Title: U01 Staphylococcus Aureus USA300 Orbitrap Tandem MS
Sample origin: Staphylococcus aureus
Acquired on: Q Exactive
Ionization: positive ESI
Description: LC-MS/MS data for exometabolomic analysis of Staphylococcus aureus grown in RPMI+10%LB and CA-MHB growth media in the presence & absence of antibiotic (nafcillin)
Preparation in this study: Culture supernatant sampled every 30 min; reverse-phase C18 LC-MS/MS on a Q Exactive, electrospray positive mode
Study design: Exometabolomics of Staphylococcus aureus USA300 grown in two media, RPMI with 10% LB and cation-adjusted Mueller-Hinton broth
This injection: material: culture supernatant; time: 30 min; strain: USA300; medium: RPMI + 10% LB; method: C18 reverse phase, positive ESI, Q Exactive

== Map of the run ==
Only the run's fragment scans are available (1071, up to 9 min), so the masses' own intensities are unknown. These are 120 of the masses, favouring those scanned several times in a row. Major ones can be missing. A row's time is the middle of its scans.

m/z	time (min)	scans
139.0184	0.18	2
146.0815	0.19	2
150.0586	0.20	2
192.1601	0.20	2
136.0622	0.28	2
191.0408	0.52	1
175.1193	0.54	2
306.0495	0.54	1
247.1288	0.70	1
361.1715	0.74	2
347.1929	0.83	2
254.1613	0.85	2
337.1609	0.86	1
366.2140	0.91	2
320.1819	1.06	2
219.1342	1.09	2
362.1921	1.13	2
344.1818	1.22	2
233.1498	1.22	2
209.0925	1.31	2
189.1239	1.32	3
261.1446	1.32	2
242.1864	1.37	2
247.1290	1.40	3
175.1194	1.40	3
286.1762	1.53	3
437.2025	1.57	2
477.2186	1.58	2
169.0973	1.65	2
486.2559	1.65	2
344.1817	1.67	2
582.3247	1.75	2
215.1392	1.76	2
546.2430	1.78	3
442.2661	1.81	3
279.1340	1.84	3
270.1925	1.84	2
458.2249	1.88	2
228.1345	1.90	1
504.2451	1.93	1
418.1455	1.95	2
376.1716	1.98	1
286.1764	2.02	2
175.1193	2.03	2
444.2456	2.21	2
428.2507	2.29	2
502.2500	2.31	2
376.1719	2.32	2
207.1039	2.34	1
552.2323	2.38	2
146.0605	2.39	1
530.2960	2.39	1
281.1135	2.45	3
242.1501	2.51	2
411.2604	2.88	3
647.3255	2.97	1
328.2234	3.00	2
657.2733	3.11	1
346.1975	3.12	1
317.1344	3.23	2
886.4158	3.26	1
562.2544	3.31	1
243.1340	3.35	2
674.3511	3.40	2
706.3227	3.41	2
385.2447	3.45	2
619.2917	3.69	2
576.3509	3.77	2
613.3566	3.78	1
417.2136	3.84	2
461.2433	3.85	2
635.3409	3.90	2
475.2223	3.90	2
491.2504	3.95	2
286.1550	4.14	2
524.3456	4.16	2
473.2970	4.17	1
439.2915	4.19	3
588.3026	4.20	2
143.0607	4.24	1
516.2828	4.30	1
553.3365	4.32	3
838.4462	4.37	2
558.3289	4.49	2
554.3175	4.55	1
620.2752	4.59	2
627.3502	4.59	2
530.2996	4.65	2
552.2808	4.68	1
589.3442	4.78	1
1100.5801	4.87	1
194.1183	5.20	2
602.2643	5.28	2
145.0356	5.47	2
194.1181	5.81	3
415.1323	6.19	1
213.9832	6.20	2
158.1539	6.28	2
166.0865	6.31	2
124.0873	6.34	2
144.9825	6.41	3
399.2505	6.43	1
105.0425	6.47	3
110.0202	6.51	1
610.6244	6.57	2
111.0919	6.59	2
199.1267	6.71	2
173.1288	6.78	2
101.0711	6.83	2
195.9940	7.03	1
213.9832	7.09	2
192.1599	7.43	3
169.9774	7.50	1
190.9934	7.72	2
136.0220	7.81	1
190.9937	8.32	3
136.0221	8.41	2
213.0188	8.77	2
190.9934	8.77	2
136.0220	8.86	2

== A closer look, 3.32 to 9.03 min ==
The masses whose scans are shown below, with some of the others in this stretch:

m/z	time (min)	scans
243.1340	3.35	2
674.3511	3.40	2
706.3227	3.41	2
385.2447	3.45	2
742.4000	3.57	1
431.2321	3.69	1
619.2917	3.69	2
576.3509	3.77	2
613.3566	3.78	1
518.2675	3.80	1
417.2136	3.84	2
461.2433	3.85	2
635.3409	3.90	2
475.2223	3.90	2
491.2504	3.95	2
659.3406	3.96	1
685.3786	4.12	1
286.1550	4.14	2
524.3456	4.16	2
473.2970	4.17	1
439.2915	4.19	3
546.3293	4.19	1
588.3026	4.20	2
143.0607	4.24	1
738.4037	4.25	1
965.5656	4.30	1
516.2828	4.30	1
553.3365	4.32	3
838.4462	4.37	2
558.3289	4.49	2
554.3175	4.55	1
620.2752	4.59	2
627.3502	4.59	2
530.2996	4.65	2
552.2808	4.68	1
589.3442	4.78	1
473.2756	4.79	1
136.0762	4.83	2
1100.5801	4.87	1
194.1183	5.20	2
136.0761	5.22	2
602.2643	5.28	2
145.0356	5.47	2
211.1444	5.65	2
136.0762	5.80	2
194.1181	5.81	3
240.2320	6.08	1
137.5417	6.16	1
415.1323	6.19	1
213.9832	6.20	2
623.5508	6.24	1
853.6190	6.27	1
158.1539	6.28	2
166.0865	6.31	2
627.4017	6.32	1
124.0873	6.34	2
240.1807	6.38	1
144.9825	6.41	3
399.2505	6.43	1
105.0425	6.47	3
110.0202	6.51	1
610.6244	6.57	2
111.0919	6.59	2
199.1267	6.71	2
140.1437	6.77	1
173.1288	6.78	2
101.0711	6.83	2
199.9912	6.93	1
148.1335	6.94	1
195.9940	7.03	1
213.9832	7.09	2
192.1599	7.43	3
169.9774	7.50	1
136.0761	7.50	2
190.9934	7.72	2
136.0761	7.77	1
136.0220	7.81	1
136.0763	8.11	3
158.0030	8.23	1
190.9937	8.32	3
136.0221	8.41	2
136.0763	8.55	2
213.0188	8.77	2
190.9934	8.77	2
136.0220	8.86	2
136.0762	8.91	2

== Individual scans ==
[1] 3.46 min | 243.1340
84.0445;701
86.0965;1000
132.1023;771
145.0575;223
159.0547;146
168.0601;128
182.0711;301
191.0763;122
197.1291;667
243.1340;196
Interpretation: C11H19N2O4+; most likely C11H18N2O4 as [M+H]+. No structure assigned.
Possible structures for C11H18N2O4 [M+H]+ (probability): 3-(5-butan-2-yl-3,6-dioxopiperazin-2-yl)propanoic acid, CCC(C)C1NC(=O)C(CCC(=O)O)NC1=O: 0.07; PyroglutamylIsoleucine, CCC(C)C(NC(=O)C1CCC(=O)N1)C(=O)O: 0.06; Pyroglutamylleucine, CC(C)CC(NC(=O)C1CCC(=O)N1)C(=O)O: 0.05; other: 0.82
Assigned peaks: 243.1340: precursor; 197.1291: C10H17N2O2+ loss of CH2O2; 159.0547: C9H7N2O+; 132.1023: C6H14NO2+ loss of C5H5NO2; 86.0965: C5H12N+ loss of C6H7NO4; 84.0445: C4H6NO+ loss of C7H13NO3

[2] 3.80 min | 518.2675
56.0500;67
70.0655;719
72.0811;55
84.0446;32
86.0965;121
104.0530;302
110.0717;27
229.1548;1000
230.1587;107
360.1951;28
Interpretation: Low-mass fragments fit 86.0965 C5H12N+, 72.0811 C4H10N+, 70.0655 C4H8N+, 56.0500 C3H6N+. Often a marker: 70.0655 (proline immonium); isomers are possible. Formula: undetermined. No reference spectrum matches.

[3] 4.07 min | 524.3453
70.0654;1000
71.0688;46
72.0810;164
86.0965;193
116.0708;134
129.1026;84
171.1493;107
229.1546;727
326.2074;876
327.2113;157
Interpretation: Tentatively CC(C)CC(NC(=O)C(N)C(C)C)C(=O)N1CCCC1C(=O)NC(C(=O)N1CCCC1C(=O)O)C(C)C or a related isomer (C26H45N5O6, [M+H]+). This scan alone may not settle the call.
Assigned peaks: 326.2074: C16H28N3O4+ loss of C10H18N2O2; 229.1546: C11H21N2O3+; 171.1493: C9H19N2O+; 129.1026: C6H13N2O+; 116.0708: C5H10NO2+; 86.0965: C5H12N+; 72.0810: C4H10N+; 70.0654: C4H8N+

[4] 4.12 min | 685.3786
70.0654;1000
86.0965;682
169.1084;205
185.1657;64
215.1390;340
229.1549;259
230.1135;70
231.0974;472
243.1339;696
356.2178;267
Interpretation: C31H53N6O11+; most likely C31H52N6O11 as [M+H]+. No structure assigned.
Assigned peaks: 356.2178: C17H30N3O5+; 243.1339: C11H19N2O4+; 231.0974: C9H15N2O5+; 230.1135: C9H16N3O4+; 229.1549: C11H21N2O3+; 215.1390: C10H19N2O3+; 185.1657: C10H21N2O+; 169.1084: C7H13N4O+; 86.0965: C5H12N+; 70.0654: C4H8N+

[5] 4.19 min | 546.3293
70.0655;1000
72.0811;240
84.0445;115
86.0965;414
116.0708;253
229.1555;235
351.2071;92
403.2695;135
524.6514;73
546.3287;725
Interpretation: Elutes with scan 3, and together they fit one molecule, C26H45N5O6, as [M+H]+ there and [M+Na]+ here. Without that clue: Tentative composition C28H44N5O6+.
Assigned peaks: 546.3287: precursor; 351.2071: C22H27N2O2+ loss of C6H17N3O4; 229.1555: C11H21N2O3+; 116.0708: C5H10NO2+; 86.0965: C5H12N+; 84.0445: C4H6NO+; 72.0811: C4H10N+; 70.0655: C4H8N+

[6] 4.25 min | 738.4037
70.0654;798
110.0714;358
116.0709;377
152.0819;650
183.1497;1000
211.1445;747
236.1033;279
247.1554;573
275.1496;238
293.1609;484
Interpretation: C34H56N7O11+; most likely C34H55N7O11 as [M+H]+. No structure assigned.
Possible structures for C34H55N7O11 [M+H]+ (probability): CC(C)CC(NC(=O)C1CCCN1C(=O)C(CC(C)C)NC(=O)C(Cc1cnc[nH]1)NCC(=O)C(O)C(O)C(O)CO)C(=O)N1CCCC1C(=O)O (in silico): 0.13; other: 0.87
Assigned peaks: 275.1496: C13H23O6+; 236.1033: C11H14N3O3+; 211.1445: C11H19N2O2+; 183.1497: C10H19N2O+; 152.0819: C7H10N3O+; 116.0709: C5H10NO2+; 110.0714: C5H8N3+; 70.0654: C4H8N+

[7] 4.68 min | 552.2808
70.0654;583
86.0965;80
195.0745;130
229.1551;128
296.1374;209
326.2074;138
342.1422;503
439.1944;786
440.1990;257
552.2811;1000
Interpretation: C27H39N5NaO6+; most likely C27H39N5O6 as [M+Na]+. No structure assigned.
Possible structures for C27H39N5O6 [M+Na]+ (probability): CCC(C)C(NC(=O)C1CCCN1C(=O)C(Cc1ccccc1)NC(=O)CNC(=O)C1CCCN1)C(=O)O (in silico): 0.07; CCC(C)C(NC(=O)C1CCCN1C(=O)C(Cc1ccccc1)NC(=O)C1CCCN1C(=O)CN)C(=O)O: 0.04; CC(C)CC(NC(=O)C1CCCN1C(=O)C(Cc1ccccc1)NC(=O)CNC(=O)C1CCCN1)C(=O)O (in silico): 0.03; other: 0.86
Assigned peaks: 552.2811: precursor; 326.2074: C16H28N3O4+; 296.1374: C15H19N3NaO2+; 229.1551: C11H21N2O3+; 195.0745: C7H12N2NaO3+; 86.0965: C5H12N+; 70.0654: C4H8N+

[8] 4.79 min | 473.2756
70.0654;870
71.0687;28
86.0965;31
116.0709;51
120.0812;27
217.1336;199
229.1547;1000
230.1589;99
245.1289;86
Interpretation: The ion is C25H37N4O5+. Likely class: Polypeptides.
Assigned peaks: 245.1289: C14H17N2O2+; 229.1547: C11H21N2O3+; 217.1336: C13H17N2O+; 116.0709: C5H10NO2+; 70.0654: C4H8N+

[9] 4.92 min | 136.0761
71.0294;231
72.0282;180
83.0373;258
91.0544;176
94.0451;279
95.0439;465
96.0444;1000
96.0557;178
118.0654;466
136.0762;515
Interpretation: The ion is C8H10NO+.
Assigned peaks: 136.0762: precursor; 118.0654: C8H8N+ loss of H2O; 96.0444: C5H6NO+ loss of C3H4; 91.0544: C7H7+ loss of CH3NO

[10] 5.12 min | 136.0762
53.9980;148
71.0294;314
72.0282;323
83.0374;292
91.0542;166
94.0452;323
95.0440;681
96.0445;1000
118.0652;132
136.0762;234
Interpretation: The ion is C8H10NO+.
Assigned peaks: 136.0762: precursor; 118.0652: C8H8N+ loss of H2O; 96.0445: C5H6NO+ loss of C3H4; 91.0542: C7H7+ loss of CH3NO; 53.9980: C2NO+ loss of C6H10

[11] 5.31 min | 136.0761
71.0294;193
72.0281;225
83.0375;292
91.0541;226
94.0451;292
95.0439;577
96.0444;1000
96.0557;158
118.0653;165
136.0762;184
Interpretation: The ion is C8H10NO+.
Assigned peaks: 136.0762: precursor; 118.0653: C8H8N+ loss of H2O; 96.0444: C5H6NO+ loss of C3H4; 91.0541: C7H7+ loss of CH3NO

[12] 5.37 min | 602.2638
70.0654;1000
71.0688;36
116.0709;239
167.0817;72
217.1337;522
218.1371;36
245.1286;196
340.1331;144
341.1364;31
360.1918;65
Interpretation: C29H40N5O7S+; most likely C29H39N5O7S as [M+H]+. No structure assigned. Likely class: Polypeptides.
Possible structures for C29H39N5O7S [M+H]+ (probability): CSCCC(NC(=O)C1CCC(=O)N1)C(=O)N1CCCC1C(=O)NC(Cc1ccccc1)C(=O)N1CCCC1C(=O)O (in silico): 0.21; other: 0.79
Assigned peaks: 340.1331: C15H22N3O4S+; 245.1286: C14H17N2O2+; 217.1337: C13H17N2O+; 167.0817: C8H11N2O2+; 116.0709: C5H10NO2+; 70.0654: C4H8N+

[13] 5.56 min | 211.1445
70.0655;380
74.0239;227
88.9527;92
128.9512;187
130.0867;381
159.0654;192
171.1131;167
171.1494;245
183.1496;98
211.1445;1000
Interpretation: The ion is C11H19N2O2+. Likely class: Carboxylic acids and derivatives.
Assigned peaks: 211.1445: precursor; 183.1496: C10H19N2O+ loss of CO; 171.1131: C8H15N2O2+ loss of C3H4; 130.0867: C6H12NO2+ loss of C5H7N; 74.0239: C2H4NO2+ loss of C9H15N; 70.0655: C4H8N+ loss of C7H11NO2

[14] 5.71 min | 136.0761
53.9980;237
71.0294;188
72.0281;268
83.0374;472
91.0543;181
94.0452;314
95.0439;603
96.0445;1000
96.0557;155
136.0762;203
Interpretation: The ion is C8H10NO+.
Assigned peaks: 136.0762: precursor; 96.0445: C5H6NO+ loss of C3H4; 91.0543: C7H7+ loss of CH3NO; 53.9980: C2NO+ loss of C6H10

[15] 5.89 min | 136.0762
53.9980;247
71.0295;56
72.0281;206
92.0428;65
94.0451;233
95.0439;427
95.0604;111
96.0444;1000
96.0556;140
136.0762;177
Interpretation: The ion is C8H10NO+.
Assigned peaks: 136.0762: precursor; 96.0444: C5H6NO+ loss of C3H4; 53.9980: C2NO+ loss of C6H10

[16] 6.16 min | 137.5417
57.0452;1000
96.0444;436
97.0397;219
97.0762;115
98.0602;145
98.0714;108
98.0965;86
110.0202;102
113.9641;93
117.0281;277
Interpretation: Formula: undetermined. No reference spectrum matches.

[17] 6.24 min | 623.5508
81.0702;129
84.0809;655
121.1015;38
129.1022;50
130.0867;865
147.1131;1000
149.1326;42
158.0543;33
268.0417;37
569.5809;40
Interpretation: Ranked ion formulas (unconfirmed): C41H71N2O2+ 0.63. Top candidate: [M+H]+ of C41H70N2O2. Under C41H71N2O2+: assigned product ions: 149.1326 C11H17+, 147.1131 C6H15N2O2+, 130.0867 C6H12NO2+, 129.1022 C6H13N2O+, 84.0809 C5H10N+, 81.0702 C6H9+. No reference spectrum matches.

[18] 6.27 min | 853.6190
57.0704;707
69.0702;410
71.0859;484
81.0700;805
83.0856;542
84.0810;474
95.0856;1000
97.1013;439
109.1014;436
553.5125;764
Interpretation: Low-mass fragments fit 109.1014 C8H13+, 97.1013 C7H13+, 95.0856 C7H11+, 84.0810 C5H10N+, 83.0856 C6H11+, 81.0700 C6H9+, 71.0859 C5H11+, 69.0702 C5H9+, 57.0704 C4H9+. Often a marker: 84.0810 (lysine or pipecolate immonium); isomers are possible. Formula: undetermined. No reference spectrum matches.

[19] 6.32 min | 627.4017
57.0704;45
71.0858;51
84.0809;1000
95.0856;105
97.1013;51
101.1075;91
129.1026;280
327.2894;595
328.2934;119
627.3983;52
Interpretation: Low-mass fragments fit 129.1026 C6H13N2O+, 101.1075 C5H13N2+, 97.1013 C7H13+, 95.0856 C7H11+, 84.0809 C5H10N+, 71.0858 C5H11+. Often a marker: 84.0809 (lysine or pipecolate immonium); isomers are possible. Formula: undetermined. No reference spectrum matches.

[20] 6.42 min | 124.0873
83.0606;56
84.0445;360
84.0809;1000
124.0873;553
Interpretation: C6H10N3+; most likely C6H9N3 as [M+H]+. No structure assigned.
Possible structures for C6H9N3 [M+H]+ (probability): 2-amino-4,6-dimethylpyrimidine, Cc1cc(C)nc(N)n1: 0.44; 2,5-dimethylpyrimidin-4-amine, Cc1ncc(C)c(N)n1: 0.07; other: 0.49
Assigned peaks: 124.0873: precursor; 84.0809: C5H10N+ loss of CN2; 83.0606: C4H7N2+ loss of C2H3N

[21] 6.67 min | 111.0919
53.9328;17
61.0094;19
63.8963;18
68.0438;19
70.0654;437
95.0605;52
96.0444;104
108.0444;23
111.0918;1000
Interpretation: The ion is C6H11N2+.
Assigned peaks: 111.0918: precursor; 95.0605: C5H7N2+ loss of CH4; 70.0654: C4H8N+ loss of C2H3N

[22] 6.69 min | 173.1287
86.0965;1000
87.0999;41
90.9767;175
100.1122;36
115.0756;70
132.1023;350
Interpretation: The ion is C8H17N2O2+.
Assigned peaks: 132.1023: C6H14NO2+ loss of C2H3N; 115.0756: C6H11O2+ loss of C2H6N2; 86.0965: C5H12N+ loss of C3H5NO2

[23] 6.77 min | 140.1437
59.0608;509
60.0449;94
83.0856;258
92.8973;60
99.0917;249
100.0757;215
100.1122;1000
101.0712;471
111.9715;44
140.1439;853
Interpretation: Low-mass fragments fit 100.1122 C6H14N+, 83.0856 C6H11+. Formula: undetermined. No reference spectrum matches.

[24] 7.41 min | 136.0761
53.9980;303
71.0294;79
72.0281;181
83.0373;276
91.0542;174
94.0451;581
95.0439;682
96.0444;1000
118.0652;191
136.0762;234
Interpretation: The ion is C8H10NO+.
Assigned peaks: 136.0762: precursor; 118.0652: C8H8N+ loss of H2O; 96.0444: C5H6NO+ loss of C3H4; 91.0542: C7H7+ loss of CH3NO; 53.9980: C2NO+ loss of C6H10

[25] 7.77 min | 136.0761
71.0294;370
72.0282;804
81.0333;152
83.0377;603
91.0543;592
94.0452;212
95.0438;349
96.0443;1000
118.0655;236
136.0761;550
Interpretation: The ion is C8H10NO+.
Assigned peaks: 136.0761: precursor; 118.0655: C8H8N+ loss of H2O; 96.0443: C5H6NO+ loss of C3H4; 91.0543: C7H7+ loss of CH3NO; 81.0333: C5H5O+ loss of C3H5N

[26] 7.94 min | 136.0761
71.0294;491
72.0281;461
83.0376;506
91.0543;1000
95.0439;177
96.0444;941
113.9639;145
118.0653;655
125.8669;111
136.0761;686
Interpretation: The ion is C8H10NO+.
Assigned peaks: 136.0761: precursor; 118.0653: C8H8N+ loss of H2O; 96.0444: C5H6NO+ loss of C3H4; 91.0543: C7H7+ loss of CH3NO

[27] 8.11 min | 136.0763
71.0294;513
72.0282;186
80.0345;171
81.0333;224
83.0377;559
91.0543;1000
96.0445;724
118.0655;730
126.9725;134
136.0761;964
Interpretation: The ion is C8H10NO+.
Assigned peaks: 136.0761: precursor; 118.0655: C8H8N+ loss of H2O; 96.0445: C5H6NO+ loss of C3H4; 91.0543: C7H7+ loss of CH3NO; 81.0333: C5H5O+ loss of C3H5N

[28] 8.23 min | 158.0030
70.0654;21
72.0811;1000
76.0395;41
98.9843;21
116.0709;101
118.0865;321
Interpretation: Formula: undetermined. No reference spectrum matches.

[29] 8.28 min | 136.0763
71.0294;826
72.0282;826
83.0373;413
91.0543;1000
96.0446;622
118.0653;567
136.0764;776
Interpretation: The ion is C8H10NO+.
Assigned peaks: 136.0764: precursor; 118.0653: C8H8N+ loss of H2O; 96.0446: C5H6NO+ loss of C3H4; 91.0543: C7H7+ loss of CH3NO

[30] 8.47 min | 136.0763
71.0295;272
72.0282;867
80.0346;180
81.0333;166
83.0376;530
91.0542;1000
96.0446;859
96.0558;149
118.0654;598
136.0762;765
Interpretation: The ion is C8H10NO+.
Assigned peaks: 136.0762: precursor; 118.0654: C8H8N+ loss of H2O; 96.0446: C5H6NO+ loss of C3H4; 91.0542: C7H7+ loss of CH3NO; 81.0333: C5H5O+ loss of C3H5N

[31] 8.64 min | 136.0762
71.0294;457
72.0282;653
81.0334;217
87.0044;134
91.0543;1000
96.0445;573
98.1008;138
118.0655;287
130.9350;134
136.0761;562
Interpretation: The ion is C8H10NO+.
Assigned peaks: 136.0761: precursor; 118.0655: C8H8N+ loss of H2O; 96.0445: C5H6NO+ loss of C3H4; 91.0543: C7H7+ loss of CH3NO; 81.0334: C5H5O+ loss of C3H5N

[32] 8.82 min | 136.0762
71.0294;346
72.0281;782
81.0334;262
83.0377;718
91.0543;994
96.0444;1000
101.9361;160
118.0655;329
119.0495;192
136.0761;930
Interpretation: The ion is C8H10NO+.
Assigned peaks: 136.0761: precursor; 119.0495: C8H7O+ loss of NH3; 118.0655: C8H8N+ loss of H2O; 96.0444: C5H6NO+ loss of C3H4; 91.0543: C7H7+ loss of CH3NO; 81.0334: C5H5O+ loss of C3H5N

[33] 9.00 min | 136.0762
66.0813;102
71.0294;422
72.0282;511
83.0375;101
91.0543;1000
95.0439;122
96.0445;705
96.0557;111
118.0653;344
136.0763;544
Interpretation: The ion is C8H10NO+.
Assigned peaks: 136.0763: precursor; 118.0653: C8H8N+ loss of H2O; 96.0445: C5H6NO+ loss of C3H4; 91.0543: C7H7+ loss of CH3NO

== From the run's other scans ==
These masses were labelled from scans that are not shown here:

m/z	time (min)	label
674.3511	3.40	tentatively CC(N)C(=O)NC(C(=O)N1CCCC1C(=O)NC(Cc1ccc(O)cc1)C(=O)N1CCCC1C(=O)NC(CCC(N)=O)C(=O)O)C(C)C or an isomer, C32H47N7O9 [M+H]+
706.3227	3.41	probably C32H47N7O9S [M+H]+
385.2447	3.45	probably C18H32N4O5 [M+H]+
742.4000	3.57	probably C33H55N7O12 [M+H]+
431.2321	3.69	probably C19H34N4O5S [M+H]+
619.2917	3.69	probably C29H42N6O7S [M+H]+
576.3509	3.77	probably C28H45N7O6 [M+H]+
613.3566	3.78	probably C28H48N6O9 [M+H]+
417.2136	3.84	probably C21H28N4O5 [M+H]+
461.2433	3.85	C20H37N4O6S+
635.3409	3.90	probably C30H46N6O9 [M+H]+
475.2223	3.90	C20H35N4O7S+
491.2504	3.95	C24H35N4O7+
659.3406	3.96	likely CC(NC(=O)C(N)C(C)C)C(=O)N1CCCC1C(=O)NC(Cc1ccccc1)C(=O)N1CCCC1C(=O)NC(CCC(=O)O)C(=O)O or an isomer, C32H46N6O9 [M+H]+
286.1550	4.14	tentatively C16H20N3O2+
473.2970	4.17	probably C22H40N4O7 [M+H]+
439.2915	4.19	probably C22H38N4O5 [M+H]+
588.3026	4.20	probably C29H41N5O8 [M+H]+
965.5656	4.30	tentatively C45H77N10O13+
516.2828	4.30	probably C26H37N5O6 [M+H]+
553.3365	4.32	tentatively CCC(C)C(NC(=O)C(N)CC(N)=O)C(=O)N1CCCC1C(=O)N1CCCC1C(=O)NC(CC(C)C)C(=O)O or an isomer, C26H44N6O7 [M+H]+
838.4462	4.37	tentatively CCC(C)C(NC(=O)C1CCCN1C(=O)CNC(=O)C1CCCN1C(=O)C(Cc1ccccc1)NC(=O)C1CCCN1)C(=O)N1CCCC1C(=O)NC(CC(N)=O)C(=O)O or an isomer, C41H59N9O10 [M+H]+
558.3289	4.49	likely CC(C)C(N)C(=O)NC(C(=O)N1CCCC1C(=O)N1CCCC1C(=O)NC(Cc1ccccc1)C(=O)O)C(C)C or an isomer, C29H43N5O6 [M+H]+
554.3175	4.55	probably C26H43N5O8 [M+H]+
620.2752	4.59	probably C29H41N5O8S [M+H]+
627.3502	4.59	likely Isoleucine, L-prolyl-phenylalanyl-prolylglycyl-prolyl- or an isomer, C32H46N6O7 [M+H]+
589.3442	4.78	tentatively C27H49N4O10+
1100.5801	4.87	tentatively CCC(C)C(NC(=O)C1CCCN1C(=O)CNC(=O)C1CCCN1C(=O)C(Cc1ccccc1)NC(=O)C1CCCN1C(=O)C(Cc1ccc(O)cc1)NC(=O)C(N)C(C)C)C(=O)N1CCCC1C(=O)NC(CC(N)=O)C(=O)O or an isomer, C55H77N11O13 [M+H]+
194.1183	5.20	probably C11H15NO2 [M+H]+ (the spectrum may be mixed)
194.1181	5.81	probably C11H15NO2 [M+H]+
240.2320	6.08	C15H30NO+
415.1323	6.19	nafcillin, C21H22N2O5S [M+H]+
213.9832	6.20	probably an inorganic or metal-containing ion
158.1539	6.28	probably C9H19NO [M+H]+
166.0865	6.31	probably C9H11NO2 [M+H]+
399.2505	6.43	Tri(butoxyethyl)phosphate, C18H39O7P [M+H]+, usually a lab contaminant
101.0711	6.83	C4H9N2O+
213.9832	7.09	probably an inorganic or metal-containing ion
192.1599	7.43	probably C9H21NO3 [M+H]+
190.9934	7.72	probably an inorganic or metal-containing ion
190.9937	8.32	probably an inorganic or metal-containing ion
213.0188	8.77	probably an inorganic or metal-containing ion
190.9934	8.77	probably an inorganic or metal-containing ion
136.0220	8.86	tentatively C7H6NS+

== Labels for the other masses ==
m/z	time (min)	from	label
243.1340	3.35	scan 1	probably C11H18N2O4 [M+H]+
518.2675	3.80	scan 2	unknown
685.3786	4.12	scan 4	probably C31H52N6O11 [M+H]+
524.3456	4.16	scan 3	tentatively CC(C)CC(NC(=O)C(N)C(C)C)C(=O)N1CCCC1C(=O)NC(C(=O)N1CCCC1C(=O)O)C(C)C or an isomer, C26H45N5O6 [M+H]+
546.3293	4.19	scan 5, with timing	tentatively C28H44N5O6+, though it may just be [M+Na]+ of the molecule that gives 524.3456 (C26H45N5O6)
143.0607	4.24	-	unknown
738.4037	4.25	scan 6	probably C34H55N7O11 [M+H]+
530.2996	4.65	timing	probably [M+H]+ of the molecule that gives 552.2808 (C27H39N5O6)
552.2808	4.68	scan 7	probably C27H39N5O6 [M+Na]+
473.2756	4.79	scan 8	C25H37N4O5+
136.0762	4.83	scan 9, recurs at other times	C8H10NO+ (perhaps background, or a peak's tail)
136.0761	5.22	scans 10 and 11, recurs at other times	C8H10NO+ (perhaps background, or a peak's tail)
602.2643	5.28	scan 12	probably C29H39N5O7S [M+H]+
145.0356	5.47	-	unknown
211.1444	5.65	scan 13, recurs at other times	C11H19N2O2+ (perhaps background, or a peak's tail)
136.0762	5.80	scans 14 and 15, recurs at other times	C8H10NO+ (perhaps background, or a peak's tail)
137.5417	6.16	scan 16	unknown
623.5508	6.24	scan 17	unknown
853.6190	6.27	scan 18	unknown
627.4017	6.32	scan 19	unknown
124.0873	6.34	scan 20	probably C6H9N3 [M+H]+
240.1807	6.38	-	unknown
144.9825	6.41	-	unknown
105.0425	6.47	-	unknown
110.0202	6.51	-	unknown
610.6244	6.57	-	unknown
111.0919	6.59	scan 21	C6H11N2+
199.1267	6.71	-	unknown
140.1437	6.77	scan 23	unknown
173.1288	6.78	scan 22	C8H17N2O2+
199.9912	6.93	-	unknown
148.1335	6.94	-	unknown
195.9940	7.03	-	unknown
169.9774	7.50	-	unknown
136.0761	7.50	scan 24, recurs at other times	C8H10NO+ (perhaps background, or a peak's tail)
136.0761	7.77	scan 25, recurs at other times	C8H10NO+ (perhaps background, or a peak's tail)
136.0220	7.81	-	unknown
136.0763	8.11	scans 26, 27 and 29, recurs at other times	C8H10NO+ (perhaps background, or a peak's tail)
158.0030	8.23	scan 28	unknown
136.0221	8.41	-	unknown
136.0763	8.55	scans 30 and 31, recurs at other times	C8H10NO+ (perhaps background, or a peak's tail)
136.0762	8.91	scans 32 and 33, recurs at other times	C8H10NO+ (perhaps background, or a peak's tail)

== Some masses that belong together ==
- At 4.68 min, 2 masses probably come from one molecule, C27H39N5O6: 552.2808 [M+Na]+ and 530.2996 [M+H]+.